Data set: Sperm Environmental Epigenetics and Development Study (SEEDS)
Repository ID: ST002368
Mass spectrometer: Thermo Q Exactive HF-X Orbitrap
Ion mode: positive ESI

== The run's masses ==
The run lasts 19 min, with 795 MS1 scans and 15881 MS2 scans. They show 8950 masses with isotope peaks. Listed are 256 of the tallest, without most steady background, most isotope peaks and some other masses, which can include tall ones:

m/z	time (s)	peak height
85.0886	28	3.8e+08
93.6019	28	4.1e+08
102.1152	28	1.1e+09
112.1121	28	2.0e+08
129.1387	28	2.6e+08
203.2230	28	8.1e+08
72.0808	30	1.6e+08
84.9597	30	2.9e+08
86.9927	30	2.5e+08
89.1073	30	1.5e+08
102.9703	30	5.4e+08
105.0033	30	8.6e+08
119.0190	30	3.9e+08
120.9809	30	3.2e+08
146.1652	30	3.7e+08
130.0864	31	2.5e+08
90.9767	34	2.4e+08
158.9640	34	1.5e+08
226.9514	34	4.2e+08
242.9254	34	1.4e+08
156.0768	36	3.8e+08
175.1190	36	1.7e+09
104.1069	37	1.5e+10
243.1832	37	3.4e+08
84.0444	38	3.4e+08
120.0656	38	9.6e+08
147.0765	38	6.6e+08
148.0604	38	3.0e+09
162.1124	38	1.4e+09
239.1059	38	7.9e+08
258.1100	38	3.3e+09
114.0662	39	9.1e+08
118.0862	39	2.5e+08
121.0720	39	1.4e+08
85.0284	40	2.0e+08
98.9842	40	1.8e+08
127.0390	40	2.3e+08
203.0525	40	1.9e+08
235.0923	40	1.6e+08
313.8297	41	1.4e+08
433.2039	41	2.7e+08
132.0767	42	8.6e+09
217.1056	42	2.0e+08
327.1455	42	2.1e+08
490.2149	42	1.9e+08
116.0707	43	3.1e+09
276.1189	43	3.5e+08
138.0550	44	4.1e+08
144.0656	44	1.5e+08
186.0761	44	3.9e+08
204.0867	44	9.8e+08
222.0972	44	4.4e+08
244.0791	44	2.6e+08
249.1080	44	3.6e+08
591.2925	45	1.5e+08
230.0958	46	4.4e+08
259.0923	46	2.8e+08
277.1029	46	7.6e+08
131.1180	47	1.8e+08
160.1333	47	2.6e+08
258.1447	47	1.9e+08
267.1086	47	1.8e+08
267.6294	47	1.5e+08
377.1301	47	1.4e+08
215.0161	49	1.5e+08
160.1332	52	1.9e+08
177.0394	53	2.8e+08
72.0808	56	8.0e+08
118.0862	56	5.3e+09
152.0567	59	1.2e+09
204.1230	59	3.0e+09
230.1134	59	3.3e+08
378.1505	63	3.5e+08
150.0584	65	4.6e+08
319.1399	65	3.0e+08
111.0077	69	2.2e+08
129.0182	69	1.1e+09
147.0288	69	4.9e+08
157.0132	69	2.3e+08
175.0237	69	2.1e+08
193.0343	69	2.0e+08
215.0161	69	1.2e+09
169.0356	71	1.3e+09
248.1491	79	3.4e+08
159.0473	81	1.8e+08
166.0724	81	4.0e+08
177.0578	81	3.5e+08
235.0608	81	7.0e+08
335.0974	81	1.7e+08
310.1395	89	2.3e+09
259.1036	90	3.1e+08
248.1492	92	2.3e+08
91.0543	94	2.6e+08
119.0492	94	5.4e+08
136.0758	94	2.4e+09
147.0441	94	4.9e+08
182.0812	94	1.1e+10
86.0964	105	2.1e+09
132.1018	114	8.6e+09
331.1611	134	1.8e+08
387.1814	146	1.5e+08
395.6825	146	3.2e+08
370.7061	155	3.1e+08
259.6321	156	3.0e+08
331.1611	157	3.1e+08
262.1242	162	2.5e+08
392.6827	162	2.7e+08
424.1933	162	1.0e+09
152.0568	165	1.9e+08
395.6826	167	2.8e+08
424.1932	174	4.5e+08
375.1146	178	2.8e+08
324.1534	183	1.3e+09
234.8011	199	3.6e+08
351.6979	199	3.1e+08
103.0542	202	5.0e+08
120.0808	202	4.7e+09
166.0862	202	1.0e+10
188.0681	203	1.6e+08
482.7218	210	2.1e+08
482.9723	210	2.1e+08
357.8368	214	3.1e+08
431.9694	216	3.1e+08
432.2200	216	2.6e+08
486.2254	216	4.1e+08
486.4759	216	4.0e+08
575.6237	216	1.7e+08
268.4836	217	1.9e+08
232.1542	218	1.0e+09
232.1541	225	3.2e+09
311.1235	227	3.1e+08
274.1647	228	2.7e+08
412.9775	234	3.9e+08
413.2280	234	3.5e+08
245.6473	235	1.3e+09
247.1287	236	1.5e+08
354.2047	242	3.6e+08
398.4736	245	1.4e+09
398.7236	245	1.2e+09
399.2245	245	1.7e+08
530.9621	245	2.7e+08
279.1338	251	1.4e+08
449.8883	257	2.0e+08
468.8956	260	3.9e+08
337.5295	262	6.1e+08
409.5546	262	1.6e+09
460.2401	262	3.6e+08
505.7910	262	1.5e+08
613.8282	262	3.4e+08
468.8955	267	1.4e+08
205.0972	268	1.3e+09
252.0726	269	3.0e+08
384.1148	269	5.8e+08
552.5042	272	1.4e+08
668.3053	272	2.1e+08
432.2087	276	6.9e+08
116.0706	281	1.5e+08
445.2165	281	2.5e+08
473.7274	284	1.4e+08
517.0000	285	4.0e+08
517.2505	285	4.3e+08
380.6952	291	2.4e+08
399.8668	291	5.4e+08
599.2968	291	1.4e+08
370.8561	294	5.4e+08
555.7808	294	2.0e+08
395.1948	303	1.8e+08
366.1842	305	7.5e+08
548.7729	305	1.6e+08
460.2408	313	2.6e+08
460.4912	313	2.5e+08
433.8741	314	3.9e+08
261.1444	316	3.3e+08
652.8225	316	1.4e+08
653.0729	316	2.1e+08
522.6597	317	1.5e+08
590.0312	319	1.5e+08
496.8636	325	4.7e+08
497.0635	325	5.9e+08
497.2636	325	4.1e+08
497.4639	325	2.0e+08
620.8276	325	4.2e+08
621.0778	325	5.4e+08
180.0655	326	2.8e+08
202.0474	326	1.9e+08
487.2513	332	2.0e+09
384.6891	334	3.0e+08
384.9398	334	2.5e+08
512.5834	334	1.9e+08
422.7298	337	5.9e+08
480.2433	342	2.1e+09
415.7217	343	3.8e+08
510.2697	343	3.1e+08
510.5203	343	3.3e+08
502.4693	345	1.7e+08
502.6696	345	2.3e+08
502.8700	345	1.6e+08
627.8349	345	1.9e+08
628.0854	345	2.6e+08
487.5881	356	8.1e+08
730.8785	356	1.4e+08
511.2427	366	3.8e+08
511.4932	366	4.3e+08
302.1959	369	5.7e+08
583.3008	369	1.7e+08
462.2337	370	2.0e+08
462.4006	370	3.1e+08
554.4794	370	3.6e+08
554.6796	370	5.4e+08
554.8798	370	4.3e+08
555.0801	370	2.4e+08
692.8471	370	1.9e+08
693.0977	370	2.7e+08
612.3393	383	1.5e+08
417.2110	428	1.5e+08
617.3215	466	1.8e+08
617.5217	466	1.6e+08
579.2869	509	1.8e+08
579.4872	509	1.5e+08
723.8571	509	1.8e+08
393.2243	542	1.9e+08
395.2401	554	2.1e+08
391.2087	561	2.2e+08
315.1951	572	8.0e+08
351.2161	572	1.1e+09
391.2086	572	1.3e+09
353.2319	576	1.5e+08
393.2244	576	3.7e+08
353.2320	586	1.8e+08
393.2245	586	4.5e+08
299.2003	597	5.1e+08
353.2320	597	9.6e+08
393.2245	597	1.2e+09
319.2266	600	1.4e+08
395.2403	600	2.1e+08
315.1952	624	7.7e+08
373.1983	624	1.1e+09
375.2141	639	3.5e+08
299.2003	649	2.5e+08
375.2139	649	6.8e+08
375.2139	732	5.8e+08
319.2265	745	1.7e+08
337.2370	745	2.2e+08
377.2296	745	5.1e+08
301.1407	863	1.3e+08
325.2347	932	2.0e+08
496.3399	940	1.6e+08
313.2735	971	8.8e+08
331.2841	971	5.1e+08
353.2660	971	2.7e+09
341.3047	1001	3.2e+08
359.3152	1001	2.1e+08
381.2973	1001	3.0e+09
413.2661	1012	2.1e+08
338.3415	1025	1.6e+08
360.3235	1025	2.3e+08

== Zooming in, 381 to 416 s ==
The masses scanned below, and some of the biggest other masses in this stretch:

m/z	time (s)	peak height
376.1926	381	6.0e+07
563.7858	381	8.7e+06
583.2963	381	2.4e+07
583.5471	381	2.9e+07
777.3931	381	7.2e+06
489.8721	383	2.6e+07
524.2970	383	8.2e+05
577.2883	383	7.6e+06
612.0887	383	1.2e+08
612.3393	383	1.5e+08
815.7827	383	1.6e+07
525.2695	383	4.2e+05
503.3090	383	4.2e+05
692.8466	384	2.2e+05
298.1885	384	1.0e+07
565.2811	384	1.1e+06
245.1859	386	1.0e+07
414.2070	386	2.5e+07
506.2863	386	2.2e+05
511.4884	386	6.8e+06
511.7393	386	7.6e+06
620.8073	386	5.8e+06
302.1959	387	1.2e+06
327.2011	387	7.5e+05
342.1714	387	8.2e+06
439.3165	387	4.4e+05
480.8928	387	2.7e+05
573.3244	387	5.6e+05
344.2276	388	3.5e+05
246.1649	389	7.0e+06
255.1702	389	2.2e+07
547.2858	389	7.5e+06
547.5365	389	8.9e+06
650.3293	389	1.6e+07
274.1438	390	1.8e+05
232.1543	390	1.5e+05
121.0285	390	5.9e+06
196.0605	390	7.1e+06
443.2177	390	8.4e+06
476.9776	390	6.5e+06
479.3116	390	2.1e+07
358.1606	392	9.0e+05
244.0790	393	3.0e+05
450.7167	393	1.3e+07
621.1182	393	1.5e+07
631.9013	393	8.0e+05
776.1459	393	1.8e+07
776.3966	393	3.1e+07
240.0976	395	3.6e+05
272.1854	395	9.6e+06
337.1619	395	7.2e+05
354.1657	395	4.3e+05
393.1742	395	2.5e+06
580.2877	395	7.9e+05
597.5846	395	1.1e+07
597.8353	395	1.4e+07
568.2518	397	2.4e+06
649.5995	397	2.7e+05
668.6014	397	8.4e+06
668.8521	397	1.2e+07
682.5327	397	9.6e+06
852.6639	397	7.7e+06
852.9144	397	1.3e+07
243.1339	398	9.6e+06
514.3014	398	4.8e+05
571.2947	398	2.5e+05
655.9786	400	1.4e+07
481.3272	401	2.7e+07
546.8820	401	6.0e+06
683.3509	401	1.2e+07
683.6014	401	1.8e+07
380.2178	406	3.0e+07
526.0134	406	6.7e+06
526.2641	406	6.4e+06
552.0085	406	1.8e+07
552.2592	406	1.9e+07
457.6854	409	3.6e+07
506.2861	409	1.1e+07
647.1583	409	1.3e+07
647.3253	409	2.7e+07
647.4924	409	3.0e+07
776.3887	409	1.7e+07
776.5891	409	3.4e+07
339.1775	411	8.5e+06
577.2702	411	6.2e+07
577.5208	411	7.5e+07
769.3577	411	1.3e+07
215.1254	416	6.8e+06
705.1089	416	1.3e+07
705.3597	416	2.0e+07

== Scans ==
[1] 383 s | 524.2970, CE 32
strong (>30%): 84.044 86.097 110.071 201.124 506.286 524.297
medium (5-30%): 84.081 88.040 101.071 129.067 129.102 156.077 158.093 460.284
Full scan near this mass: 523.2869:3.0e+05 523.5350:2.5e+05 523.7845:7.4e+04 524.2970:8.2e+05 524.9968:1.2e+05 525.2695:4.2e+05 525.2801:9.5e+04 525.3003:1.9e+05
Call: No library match. Ranked ion formulas (unconfirmed): C26H42N3O8+ 0.87. The first would be C26H41N3O8 as [M+H]+. Assuming C26H42N3O8+: assigned product ions: 506.286 C26H40N3O7+, 201.124 C9H17N2O3+, 158.093 C6H12N3O2+, 156.077 C6H10N3O2+, 129.102 C6H13N2O+, 129.067 C5H9N2O2+, 110.071 C5H8N3+, 101.071 C4H9N2O+, 88.040 C3H6NO2+, 86.097 C5H12N+, 84.081 C5H10N+, 84.044 C4H6NO+. Precursor loses H2O to 506.286.

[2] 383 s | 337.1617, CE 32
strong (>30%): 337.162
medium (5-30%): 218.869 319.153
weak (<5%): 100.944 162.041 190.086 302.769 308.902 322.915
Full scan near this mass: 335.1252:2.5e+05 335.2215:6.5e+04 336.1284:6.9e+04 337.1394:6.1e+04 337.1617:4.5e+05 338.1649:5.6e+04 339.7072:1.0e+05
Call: Composition C16H26NaO6+; not identified further. A better scan would help confirm this.

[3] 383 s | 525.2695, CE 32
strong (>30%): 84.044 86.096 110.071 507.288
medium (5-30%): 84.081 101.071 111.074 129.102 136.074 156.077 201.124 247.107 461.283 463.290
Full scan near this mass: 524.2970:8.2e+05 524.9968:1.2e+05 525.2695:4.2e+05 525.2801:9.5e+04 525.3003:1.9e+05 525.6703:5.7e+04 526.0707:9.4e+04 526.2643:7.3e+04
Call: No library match. No formula scored well. Low-mass fragments fit 156.077 C6H10N3O2+, 129.102 C6H13N2O+, 110.071 C5H8N3+, 101.071 C4H9N2O+, 86.096 C5H12N+, 84.081 C5H10N+, 84.044 C4H6NO+. Commonly read as 110.071 (histidine immonium), 86.096 (leucine or isoleucine immonium), 84.044 (glutamate or glutamine fragment), though other structures fit. The spectrum may be mixed.

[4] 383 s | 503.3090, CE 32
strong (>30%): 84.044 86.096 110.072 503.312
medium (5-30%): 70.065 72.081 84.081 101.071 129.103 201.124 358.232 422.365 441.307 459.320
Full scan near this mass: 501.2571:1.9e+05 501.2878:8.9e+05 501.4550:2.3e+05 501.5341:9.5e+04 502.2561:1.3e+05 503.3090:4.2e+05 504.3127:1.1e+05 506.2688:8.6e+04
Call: Best ion formula, uncertain: C26H44N2NaO6+. Another ion of the same compound would help confirm this. Estimated probability 0.79.
Peak assignments: 70.065 C4H8N+; 72.081 C4H10N+; 84.044 C4H6NO+; 84.081 C5H10N+; 86.096 C5H12N+; 101.071 C4H9N2O+; 129.103 C6H13N2O+; 201.124 C9H17N2O3+; 459.320 C25H44N2NaO4+ loss of CO2; 503.312 C26H44N2NaO6+ (precursor)

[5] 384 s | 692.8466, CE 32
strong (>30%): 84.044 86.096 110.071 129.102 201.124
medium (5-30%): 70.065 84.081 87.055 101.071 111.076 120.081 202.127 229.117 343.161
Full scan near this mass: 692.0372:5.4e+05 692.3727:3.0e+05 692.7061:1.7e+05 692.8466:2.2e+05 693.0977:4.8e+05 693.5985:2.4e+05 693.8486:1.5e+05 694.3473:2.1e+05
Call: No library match. No formula scored well. Low-mass fragments fit 129.102 C6H13N2O+, 120.081 C8H10N+, 110.071 C5H8N3+, 101.071 C4H9N2O+, 87.055 C3H7N2O+, 86.096 C5H12N+, 84.081 C5H10N+, 84.044 C4H6NO+, 70.065 C4H8N+. Commonly read as 110.071 (histidine immonium), 86.096 (leucine or isoleucine immonium), 84.081 (lysine or pipecolate immonium), though other structures fit. The spectrum may be mixed.

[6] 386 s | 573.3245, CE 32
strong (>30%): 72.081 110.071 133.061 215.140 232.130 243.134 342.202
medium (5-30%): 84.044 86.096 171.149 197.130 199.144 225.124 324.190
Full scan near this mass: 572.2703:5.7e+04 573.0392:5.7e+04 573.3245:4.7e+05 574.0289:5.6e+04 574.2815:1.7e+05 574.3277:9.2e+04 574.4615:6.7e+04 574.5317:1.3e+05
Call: Likely formula C25H44N6O9 ([M+H]+, ion C25H45N6O9+). Estimated probability 1.00. Class: Carboxylic acids and derivatives.
Possible structures for C25H44N6O9 [M+H]+ (probability): CC(C)CC(NC(=O)C(N)CCC(=O)O)C(=O)NC(C(=O)NC(C(=O)NC(CC(N)=O)C(=O)O)C(C)C)C(C)C (in silico) (15%); something else (85%)
Peak assignments: 72.081 C4H10N+; 84.044 C4H6NO+; 86.096 C5H12N+; 110.071 C5H8N3+; 133.061 C4H9N2O3+; 171.149 C9H19N2O+; 199.144 C10H19N2O2+; 215.140 C10H19N2O3+; 225.124 C11H17N2O3+; 232.130 C9H18N3O4+; 243.134 C11H19N2O4+; 342.202 C16H28N3O5+

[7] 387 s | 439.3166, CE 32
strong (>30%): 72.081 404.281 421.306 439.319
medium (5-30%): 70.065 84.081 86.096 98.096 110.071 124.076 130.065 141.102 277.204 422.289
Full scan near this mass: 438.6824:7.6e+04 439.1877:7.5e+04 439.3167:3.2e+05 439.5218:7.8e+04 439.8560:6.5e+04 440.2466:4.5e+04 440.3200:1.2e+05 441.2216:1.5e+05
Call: Likely formula C24H42N2O5 ([M+H]+, ion C24H43N2O5+). Estimated probability 0.92.
Possible structures for C24H42N2O5 [M+H]+ (probability): NCCCCNC(=O)CCCC=CCC1C(=O)CC(O)C1C=CC(O)CCCCCO (in silico) (15%); something else (85%)
Peak assignments: 70.065 C4H8N+; 72.081 C4H10N+; 84.081 C5H10N+; 86.096 C5H12N+; 98.096 C6H12N+; 124.076 C7H10NO+; 130.065 C9H8N+; 141.102 C7H13N2O+; 404.281 C24H38NO4+ loss of H2O + NH3; 421.306 C24H41N2O4+ loss of H2O; 422.289 C24H40NO5+ loss of NH3; 439.319 C24H43N2O5+ (precursor)

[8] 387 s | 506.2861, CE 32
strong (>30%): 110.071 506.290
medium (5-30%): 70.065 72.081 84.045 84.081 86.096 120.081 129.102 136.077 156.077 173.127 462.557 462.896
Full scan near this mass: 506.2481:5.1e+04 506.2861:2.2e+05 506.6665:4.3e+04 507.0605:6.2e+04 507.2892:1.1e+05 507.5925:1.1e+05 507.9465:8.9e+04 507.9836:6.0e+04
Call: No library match. No formula scored well. Low-mass fragments fit 156.077 C6H10N3O2+, 129.102 C6H13N2O+, 120.081 C8H10N+, 110.071 C5H8N3+, 86.096 C5H12N+, 84.081 C5H10N+, 84.045 C4H6NO+, 72.081 C4H10N+, 70.065 C4H8N+. Commonly read as 120.081 (phenylalanine immonium), 110.071 (histidine immonium), 86.096 (leucine or isoleucine immonium), though other structures fit.

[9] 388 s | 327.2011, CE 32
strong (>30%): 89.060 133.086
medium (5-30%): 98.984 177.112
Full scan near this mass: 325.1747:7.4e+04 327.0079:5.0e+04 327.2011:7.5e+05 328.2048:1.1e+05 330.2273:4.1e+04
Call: Composition C14H31O8+; not identified further. Estimated probability 1.00. Class: Organooxygen compounds.
Peak assignments: 89.060 C4H9O2+; 133.086 C6H13O3+; 177.112 C8H17O4+

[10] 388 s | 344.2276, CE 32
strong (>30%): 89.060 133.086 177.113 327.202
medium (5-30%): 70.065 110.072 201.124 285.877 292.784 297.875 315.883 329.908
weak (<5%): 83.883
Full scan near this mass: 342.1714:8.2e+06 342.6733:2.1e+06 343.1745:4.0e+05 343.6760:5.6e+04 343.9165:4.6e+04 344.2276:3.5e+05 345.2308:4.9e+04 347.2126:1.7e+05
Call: Best structure, with high confidence: heptaethylene glycol, OCCOCCOCCOCCOCCOCCOCCO (C14H30O8, [M+NH4]+). Estimated probability 0.93. Class: Organooxygen compounds.
Possible structures for C14H30O8 [M+NH4]+ (probability): heptaethylene glycol, OCCOCCOCCOCCOCCOCCOCCO (93%); something else (7%)
Peak assignments: 89.060 C4H9O2+ from *CCOCCO; 133.086 C6H13O3+ from *CCOCCOCCO; 177.113 C8H17O4+ from *CCOCCOCCOCCO; 327.202 C14H31O8+ loss of NH3

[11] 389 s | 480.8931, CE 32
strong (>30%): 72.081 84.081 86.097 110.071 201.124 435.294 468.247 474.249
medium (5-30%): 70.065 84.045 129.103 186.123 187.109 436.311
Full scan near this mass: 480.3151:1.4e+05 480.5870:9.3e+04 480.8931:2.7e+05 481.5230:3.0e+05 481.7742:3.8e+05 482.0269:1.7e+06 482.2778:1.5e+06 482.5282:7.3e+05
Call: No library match. No formula scored well. Low-mass fragments fit 110.071 C5H8N3+, 86.097 C5H12N+, 84.081 C5H10N+, 84.045 C4H6NO+, 72.081 C4H10N+, 70.065 C4H8N+. Commonly read as 110.071 (histidine immonium), 86.097 (leucine or isoleucine immonium), 84.081 (lysine or pipecolate immonium), though other structures fit. The spectrum may be mixed.

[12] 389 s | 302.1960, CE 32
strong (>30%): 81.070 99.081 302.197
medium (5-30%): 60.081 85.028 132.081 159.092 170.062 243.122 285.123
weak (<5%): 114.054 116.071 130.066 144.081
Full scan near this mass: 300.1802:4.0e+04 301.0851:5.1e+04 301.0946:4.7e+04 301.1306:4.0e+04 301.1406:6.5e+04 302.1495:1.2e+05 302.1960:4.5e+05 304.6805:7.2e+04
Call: Likely formula C15H27NO5 ([M+H]+, ion C15H28NO5+). Estimated probability 0.90.
Possible structures for C15H27NO5 [M+H]+ (probability): CC1CCCC(CC(=O)OC(CC(=O)[O-])C[N+](C)(C)C)O1 (in silico) (12%); CCC1CCC(CC(=O)OC(CC(=O)[O-])C[N+](C)(C)C)O1 (in silico) (3%); something else (85%)
Peak assignments: 60.081 C3H10N+; 81.070 C6H9+; 85.028 C4H5O2+; 99.081 C6H11O+; 114.054 C5H8NO2+; 116.071 C5H10NO2+; 130.066 C9H8N+; 132.081 C9H10N+; 144.081 C10H10N+; 302.197 C15H28NO5+ (precursor)

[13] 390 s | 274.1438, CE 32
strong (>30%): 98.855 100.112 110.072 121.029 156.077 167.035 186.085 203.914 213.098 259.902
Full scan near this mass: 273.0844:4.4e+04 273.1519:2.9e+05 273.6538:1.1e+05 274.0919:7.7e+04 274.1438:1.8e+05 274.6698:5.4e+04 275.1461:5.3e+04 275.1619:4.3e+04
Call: Best ion formula, uncertain: C16H20NO3+. The spectrum may be mixed.

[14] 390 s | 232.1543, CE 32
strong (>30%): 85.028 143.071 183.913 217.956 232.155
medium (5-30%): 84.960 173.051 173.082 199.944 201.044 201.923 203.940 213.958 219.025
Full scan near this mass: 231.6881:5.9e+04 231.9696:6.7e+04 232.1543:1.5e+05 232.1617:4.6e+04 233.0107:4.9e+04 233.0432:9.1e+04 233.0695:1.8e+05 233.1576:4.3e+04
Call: Composition C11H22NO4+; not identified further. The spectrum may be mixed.

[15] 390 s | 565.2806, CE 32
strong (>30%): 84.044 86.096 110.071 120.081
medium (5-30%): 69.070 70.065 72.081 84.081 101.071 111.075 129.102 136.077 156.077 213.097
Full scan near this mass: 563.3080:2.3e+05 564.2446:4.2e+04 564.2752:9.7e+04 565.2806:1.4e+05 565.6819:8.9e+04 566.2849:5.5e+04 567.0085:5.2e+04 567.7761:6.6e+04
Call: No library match. No formula scored well. Low-mass fragments fit 156.077 C6H10N3O2+, 129.102 C6H13N2O+, 120.081 C8H10N+, 110.071 C5H8N3+, 101.071 C4H9N2O+, 86.096 C5H12N+, 84.081 C5H10N+, 84.044 C4H6NO+, 72.081 C4H10N+, 70.065 C4H8N+, 69.070 C5H9+. Commonly read as 120.081 (phenylalanine immonium), 110.071 (histidine immonium), 86.096 (leucine or isoleucine immonium), though other structures fit.

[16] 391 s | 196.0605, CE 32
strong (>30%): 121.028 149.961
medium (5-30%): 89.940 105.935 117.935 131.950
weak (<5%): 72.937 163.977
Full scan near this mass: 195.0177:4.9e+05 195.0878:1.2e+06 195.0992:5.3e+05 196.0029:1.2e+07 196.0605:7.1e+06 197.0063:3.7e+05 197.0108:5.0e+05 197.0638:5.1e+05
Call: Composition C9H10NO4+; not identified further. Estimated probability 1.00.
Peak assignments: 121.028 C7H5O2+ loss of C2H5NO2

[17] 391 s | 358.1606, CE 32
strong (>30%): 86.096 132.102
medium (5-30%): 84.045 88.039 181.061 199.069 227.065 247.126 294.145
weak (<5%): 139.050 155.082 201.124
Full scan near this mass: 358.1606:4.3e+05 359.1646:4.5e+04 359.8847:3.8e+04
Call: Likely formula C15H23N3O7 ([M+H]+, ion C15H24N3O7+). Estimated probability 0.91.
Possible structures for C15H23N3O7 [M+H]+ (probability): CCC(C)C(NC(=O)C(CC(=O)O)NC(=O)C1CCC(=O)N1)C(=O)O (in silico) (14%); something else (86%)
Peak assignments: 84.045 C4H6NO+; 86.096 C5H12N+; 88.039 C3H6NO2+; 132.102 C6H14NO2+; 139.050 C6H7N2O2+; 155.082 C7H11N2O2+; 181.061 C8H9N2O3+; 201.124 C9H17N2O3+; 294.145 C14H20N3O4+ loss of CH2O2 + H2O

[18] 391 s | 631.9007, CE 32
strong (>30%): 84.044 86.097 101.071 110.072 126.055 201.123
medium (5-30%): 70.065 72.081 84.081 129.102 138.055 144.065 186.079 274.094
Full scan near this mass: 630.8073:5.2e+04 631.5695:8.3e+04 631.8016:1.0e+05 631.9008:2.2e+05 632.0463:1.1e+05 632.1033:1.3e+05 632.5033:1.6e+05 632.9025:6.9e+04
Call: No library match. No formula scored well. Low-mass fragments fit 144.065 C6H10NO3+, 129.102 C6H13N2O+, 126.055 C6H8NO2+, 110.072 C5H8N3+, 101.071 C4H9N2O+, 86.097 C5H12N+, 84.081 C5H10N+, 84.044 C4H6NO+, 72.081 C4H10N+, 70.065 C4H8N+. Commonly read as 110.072 (histidine immonium), 86.097 (leucine or isoleucine immonium), 84.081 (lysine or pipecolate immonium), though other structures fit. The spectrum may be mixed.

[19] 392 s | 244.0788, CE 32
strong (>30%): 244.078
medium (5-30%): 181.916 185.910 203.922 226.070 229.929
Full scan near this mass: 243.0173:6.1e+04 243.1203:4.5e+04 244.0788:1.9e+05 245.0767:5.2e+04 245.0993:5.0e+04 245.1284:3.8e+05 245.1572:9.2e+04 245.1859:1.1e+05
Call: Composition C8H15NNaO6+; not identified further. A better scan would help confirm this.

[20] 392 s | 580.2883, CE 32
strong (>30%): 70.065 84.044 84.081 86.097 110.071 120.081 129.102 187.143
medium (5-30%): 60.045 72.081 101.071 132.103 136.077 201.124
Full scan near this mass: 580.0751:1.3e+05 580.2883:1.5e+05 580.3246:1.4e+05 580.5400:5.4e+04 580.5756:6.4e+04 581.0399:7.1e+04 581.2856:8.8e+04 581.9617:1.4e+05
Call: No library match. No formula scored well. Low-mass fragments fit 129.102 C6H13N2O+, 120.081 C8H10N+, 110.071 C5H8N3+, 101.071 C4H9N2O+, 86.097 C5H12N+, 84.081 C5H10N+, 84.044 C4H6NO+, 72.081 C4H10N+, 70.065 C4H8N+, 60.045 C2H6NO+. Commonly read as 120.081 (phenylalanine immonium), 110.071 (histidine immonium), 86.097 (leucine or isoleucine immonium), though other structures fit. The spectrum may be mixed.

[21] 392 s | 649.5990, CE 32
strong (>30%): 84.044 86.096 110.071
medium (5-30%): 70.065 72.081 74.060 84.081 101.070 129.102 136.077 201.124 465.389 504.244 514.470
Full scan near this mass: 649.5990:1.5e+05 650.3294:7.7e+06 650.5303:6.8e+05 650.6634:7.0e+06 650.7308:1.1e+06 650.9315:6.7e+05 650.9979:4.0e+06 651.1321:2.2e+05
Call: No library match. Ranked ion formulas (unconfirmed): C39H77N4O3+ 0.26. Low-mass fragments fit 110.071 C5H8N3+, 86.096 C5H12N+, 84.081 C5H10N+, 84.044 C4H6NO+, 74.060 C3H8NO+, 72.081 C4H10N+, 70.065 C4H8N+. Commonly read as 110.071 (histidine immonium), 86.096 (leucine or isoleucine immonium), 84.081 (lysine or pipecolate immonium), though other structures fit. The spectrum may be mixed.

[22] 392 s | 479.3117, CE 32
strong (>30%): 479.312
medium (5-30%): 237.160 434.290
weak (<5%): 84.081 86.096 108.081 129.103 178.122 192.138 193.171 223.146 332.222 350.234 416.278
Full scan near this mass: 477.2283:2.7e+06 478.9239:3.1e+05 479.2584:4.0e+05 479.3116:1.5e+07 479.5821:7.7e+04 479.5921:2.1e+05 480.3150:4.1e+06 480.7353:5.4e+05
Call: Composition C26H43N2O6+; not identified further. Estimated probability 0.97. Class: Carboxylic acids and derivatives.
Peak assignments: 84.081 C5H10N+; 86.096 C5H12N+; 108.081 C7H10N+; 129.103 C6H13N2O+; 178.122 C11H16NO+; 192.138 C12H18NO+; 193.171 C12H21N2+; 237.160 C13H21N2O2+; 332.222 C20H30NO3+; 350.234 C20H32NO4+; 416.278 C25H38NO4+ loss of CH5NO2; 434.290 C25H40NO5+ loss of CH3NO; 479.312 C26H43N2O6+ (precursor)

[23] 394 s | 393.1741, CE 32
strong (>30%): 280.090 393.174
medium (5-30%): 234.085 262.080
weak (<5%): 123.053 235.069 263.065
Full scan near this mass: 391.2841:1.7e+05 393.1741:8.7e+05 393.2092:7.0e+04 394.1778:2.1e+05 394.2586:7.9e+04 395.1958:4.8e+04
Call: Likely formula C16H26N4O6 ([M+Na]+, ion C16H26N4NaO6+). Estimated probability 0.98.
Possible structures for C16H26N4O6 [M+Na]+ (probability): CCC(C)C(NC(=O)C(CCC(N)=O)NC(=O)C1CCC(=O)N1)C(=O)O (in silico) (7%); CC(C)CC(NC(=O)C(CCC(N)=O)NC(=O)C1CCC(=O)N1)C(=O)O (in silico) (3%); something else (90%)
Peak assignments: 123.053 C4H8N2NaO+; 234.085 C9H13N3NaO3+; 235.069 C9H12N2NaO4+; 262.080 C10H13N3NaO4+; 263.065 C10H12N2NaO5+; 280.090 C10H15N3NaO5+; 393.174 C16H26N4NaO6+ (precursor)

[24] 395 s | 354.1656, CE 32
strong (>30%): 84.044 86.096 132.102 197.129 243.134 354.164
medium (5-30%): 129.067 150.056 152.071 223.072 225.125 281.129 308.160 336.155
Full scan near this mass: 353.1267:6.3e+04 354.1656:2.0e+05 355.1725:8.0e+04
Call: Composition C16H24N3O6+; not identified further. Estimated probability 0.99.
Peak assignments: 84.044 C4H6NO+; 86.096 C5H12N+; 129.067 C5H9N2O2+; 132.102 C6H14NO2+; 150.056 C8H8NO2+; 152.071 C8H10NO2+; 197.129 C10H17N2O2+; 223.072 C10H11N2O4+; 243.134 C11H19N2O4+; 308.160 C15H22N3O4+ loss of CH2O2; 336.155 C16H22N3O5+ loss of H2O; 354.164 C16H24N3O6+ (precursor)

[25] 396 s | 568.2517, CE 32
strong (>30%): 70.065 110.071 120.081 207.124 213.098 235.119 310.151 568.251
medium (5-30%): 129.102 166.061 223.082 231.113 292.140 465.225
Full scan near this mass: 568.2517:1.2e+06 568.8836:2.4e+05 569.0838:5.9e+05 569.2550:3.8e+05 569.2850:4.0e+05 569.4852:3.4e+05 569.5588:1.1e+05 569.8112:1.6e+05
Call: Likely formula C27H33N7O7 ([M+H]+, ion C27H34N7O7+). Estimated probability 0.97. Class: Polypeptides.
Possible structures for C27H33N7O7 [M+H]+ (probability): O=C(O)CNC(=O)C(Cc1cnc[nH]1)NC(=O)C1CCCN1C(=O)C(Cc1ccccc1)NC(=O)C1CCC(=O)N1 (in silico) (22%); something else (78%)
Peak assignments: 70.065 C4H8N+; 110.071 C5H8N3+; 120.081 C8H10N+; 129.102 C6H13N2O+; 166.061 C7H8N3O2+; 207.124 C10H15N4O+; 213.098 C8H13N4O3+; 231.113 C13H15N2O2+; 310.151 C13H20N5O4+; 465.225 C24H29N6O4+; 568.251 C27H34N7O7+ (precursor)

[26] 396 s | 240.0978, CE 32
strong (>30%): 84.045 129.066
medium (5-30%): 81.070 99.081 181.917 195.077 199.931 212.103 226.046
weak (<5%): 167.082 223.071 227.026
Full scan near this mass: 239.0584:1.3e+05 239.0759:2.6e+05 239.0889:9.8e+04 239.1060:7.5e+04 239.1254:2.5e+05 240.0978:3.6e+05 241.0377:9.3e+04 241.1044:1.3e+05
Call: Composition C10H14N3O4+; not identified further. Estimated probability 0.99. Class: Carboxylic acids and derivatives.
Peak assignments: 81.070 C6H9+; 84.045 C4H6NO+; 99.081 C6H11O+; 129.066 C5H9N2O2+; 167.082 C8H11N2O2+ loss of C2H3NO2; 195.077 C9H11N2O3+ loss of CH3NO; 212.103 C9H14N3O3+ loss of CO; 223.071 C10H11N2O4+ loss of NH3

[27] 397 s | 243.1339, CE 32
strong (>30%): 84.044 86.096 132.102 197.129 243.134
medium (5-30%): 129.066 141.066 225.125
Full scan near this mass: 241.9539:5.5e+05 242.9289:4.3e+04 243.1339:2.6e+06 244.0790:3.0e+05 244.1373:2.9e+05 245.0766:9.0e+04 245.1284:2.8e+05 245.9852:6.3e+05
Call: Composition C11H19N2O4+; not identified further. Estimated probability 1.00. Class: Carboxylic acids and derivatives.
Peak assignments: 84.044 C4H6NO+; 86.096 C5H12N+; 129.066 C5H9N2O2+; 132.102 C6H14NO2+; 141.066 C6H9N2O2+; 197.129 C10H17N2O2+ loss of CH2O2; 243.134 C11H19N2O4+ (precursor)

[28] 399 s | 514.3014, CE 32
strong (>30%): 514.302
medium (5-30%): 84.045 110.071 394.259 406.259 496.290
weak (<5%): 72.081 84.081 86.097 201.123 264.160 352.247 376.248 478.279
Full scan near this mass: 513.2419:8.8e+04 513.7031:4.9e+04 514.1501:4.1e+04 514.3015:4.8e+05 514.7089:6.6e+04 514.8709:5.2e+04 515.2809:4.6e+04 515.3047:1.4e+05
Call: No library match. No formula scored well. Precursor loses H2O to 496.290. Low-mass fragments fit 110.071 C5H8N3+, 86.097 C5H12N+, 84.081 C5H10N+, 84.045 C4H6NO+, 72.081 C4H10N+. Commonly read as 110.071 (histidine immonium), 86.097 (leucine or isoleucine immonium), 84.045 (glutamate or glutamine fragment), though other structures fit.

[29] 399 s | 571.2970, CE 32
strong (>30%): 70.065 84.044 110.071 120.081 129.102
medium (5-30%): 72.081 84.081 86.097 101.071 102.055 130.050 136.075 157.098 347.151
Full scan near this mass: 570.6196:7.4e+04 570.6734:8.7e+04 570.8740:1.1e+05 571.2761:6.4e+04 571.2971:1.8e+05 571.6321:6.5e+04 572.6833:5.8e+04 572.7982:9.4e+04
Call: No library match. Ranked ion formulas (unconfirmed): C26H43N4O10+ 0.28. Low-mass fragments fit 157.098 C7H13N2O2+, 130.050 C5H8NO3+, 129.102 C6H13N2O+, 120.081 C8H10N+, 110.071 C5H8N3+, 102.055 C4H8NO2+, 101.071 C4H9N2O+, 86.097 C5H12N+, 84.081 C5H10N+, 84.044 C4H6NO+, 72.081 C4H10N+, 70.065 C4H8N+. Commonly read as 120.081 (phenylalanine immonium), 110.071 (histidine immonium), 86.097 (leucine or isoleucine immonium), though other structures fit. The spectrum may be mixed.

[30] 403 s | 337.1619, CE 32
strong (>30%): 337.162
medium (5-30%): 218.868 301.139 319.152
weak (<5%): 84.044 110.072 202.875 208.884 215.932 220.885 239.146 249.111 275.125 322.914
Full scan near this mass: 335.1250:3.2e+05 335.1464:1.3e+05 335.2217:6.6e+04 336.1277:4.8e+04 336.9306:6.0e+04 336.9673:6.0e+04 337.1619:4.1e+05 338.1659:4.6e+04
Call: Likely formula C16H26O6 ([M+Na]+, ion C16H26NaO6+). Estimated probability 0.74.
Peak assignments: 249.111 C12H18NaO4+ loss of C4H8O2; 275.125 C14H20NaO4+ loss of C2H6O2; 319.152 C16H24NaO5+ loss of H2O; 337.162 C16H26NaO6+ (precursor)

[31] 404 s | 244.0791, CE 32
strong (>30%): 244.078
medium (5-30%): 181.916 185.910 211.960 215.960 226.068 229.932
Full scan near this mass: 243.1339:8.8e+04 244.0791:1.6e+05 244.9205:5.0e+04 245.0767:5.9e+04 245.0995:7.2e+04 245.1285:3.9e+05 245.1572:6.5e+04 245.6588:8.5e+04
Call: Best ion formula, uncertain: C8H15NNaO6+.

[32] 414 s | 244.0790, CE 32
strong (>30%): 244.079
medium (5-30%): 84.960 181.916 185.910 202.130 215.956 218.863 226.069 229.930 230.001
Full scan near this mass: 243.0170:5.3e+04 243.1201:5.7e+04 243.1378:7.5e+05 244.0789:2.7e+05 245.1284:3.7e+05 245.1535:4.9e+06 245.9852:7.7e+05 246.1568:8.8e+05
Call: Composition C8H15NNaO6+; not identified further.

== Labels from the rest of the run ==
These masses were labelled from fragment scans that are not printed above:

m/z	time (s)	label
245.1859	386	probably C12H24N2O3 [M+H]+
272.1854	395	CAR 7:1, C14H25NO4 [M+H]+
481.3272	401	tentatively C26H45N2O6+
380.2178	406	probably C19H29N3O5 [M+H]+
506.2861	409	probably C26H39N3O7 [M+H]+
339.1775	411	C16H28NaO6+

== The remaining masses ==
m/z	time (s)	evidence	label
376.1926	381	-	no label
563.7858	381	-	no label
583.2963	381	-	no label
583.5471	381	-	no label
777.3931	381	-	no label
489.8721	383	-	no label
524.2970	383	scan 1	no label
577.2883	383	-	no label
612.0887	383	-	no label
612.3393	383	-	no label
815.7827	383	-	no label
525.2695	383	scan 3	no label
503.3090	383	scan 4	tentatively C26H44N2NaO6+
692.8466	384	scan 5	no label
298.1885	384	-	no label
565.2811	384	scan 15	no label
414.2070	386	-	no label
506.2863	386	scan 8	no label
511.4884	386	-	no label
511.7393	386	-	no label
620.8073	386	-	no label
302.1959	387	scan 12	probably C15H27NO5 [M+H]+
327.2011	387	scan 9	C14H31O8+
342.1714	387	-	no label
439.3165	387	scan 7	probably C24H42N2O5 [M+H]+
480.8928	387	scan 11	no label
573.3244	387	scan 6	probably C25H44N6O9 [M+H]+
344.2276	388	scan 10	heptaethylene glycol, C14H30O8 [M+NH4]+, usually a lab contaminant
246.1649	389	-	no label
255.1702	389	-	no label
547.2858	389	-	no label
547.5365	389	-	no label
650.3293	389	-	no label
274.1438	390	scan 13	tentatively C16H20NO3+ (the spectrum may be mixed)
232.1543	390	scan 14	probably C11H22NO4+ (the spectrum may be mixed)
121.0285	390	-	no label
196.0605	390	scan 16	C9H10NO4+
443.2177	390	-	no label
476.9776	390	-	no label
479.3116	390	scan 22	C26H43N2O6+
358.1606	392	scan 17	probably C15H23N3O7 [M+H]+
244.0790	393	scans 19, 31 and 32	probably C8H15NNaO6+
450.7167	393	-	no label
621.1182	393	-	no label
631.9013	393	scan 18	no label
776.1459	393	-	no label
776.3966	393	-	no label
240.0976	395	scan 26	C10H14N3O4+
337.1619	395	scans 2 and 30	probably C16H26O6 [M+Na]+
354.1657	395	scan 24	C16H24N3O6+
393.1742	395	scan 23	probably C16H26N4O6 [M+Na]+
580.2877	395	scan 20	no label
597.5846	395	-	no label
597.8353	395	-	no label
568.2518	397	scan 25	probably C27H33N7O7 [M+H]+
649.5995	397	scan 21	no label
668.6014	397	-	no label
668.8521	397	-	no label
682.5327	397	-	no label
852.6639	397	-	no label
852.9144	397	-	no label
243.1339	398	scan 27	C11H19N2O4+
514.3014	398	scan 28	no label
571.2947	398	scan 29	no label
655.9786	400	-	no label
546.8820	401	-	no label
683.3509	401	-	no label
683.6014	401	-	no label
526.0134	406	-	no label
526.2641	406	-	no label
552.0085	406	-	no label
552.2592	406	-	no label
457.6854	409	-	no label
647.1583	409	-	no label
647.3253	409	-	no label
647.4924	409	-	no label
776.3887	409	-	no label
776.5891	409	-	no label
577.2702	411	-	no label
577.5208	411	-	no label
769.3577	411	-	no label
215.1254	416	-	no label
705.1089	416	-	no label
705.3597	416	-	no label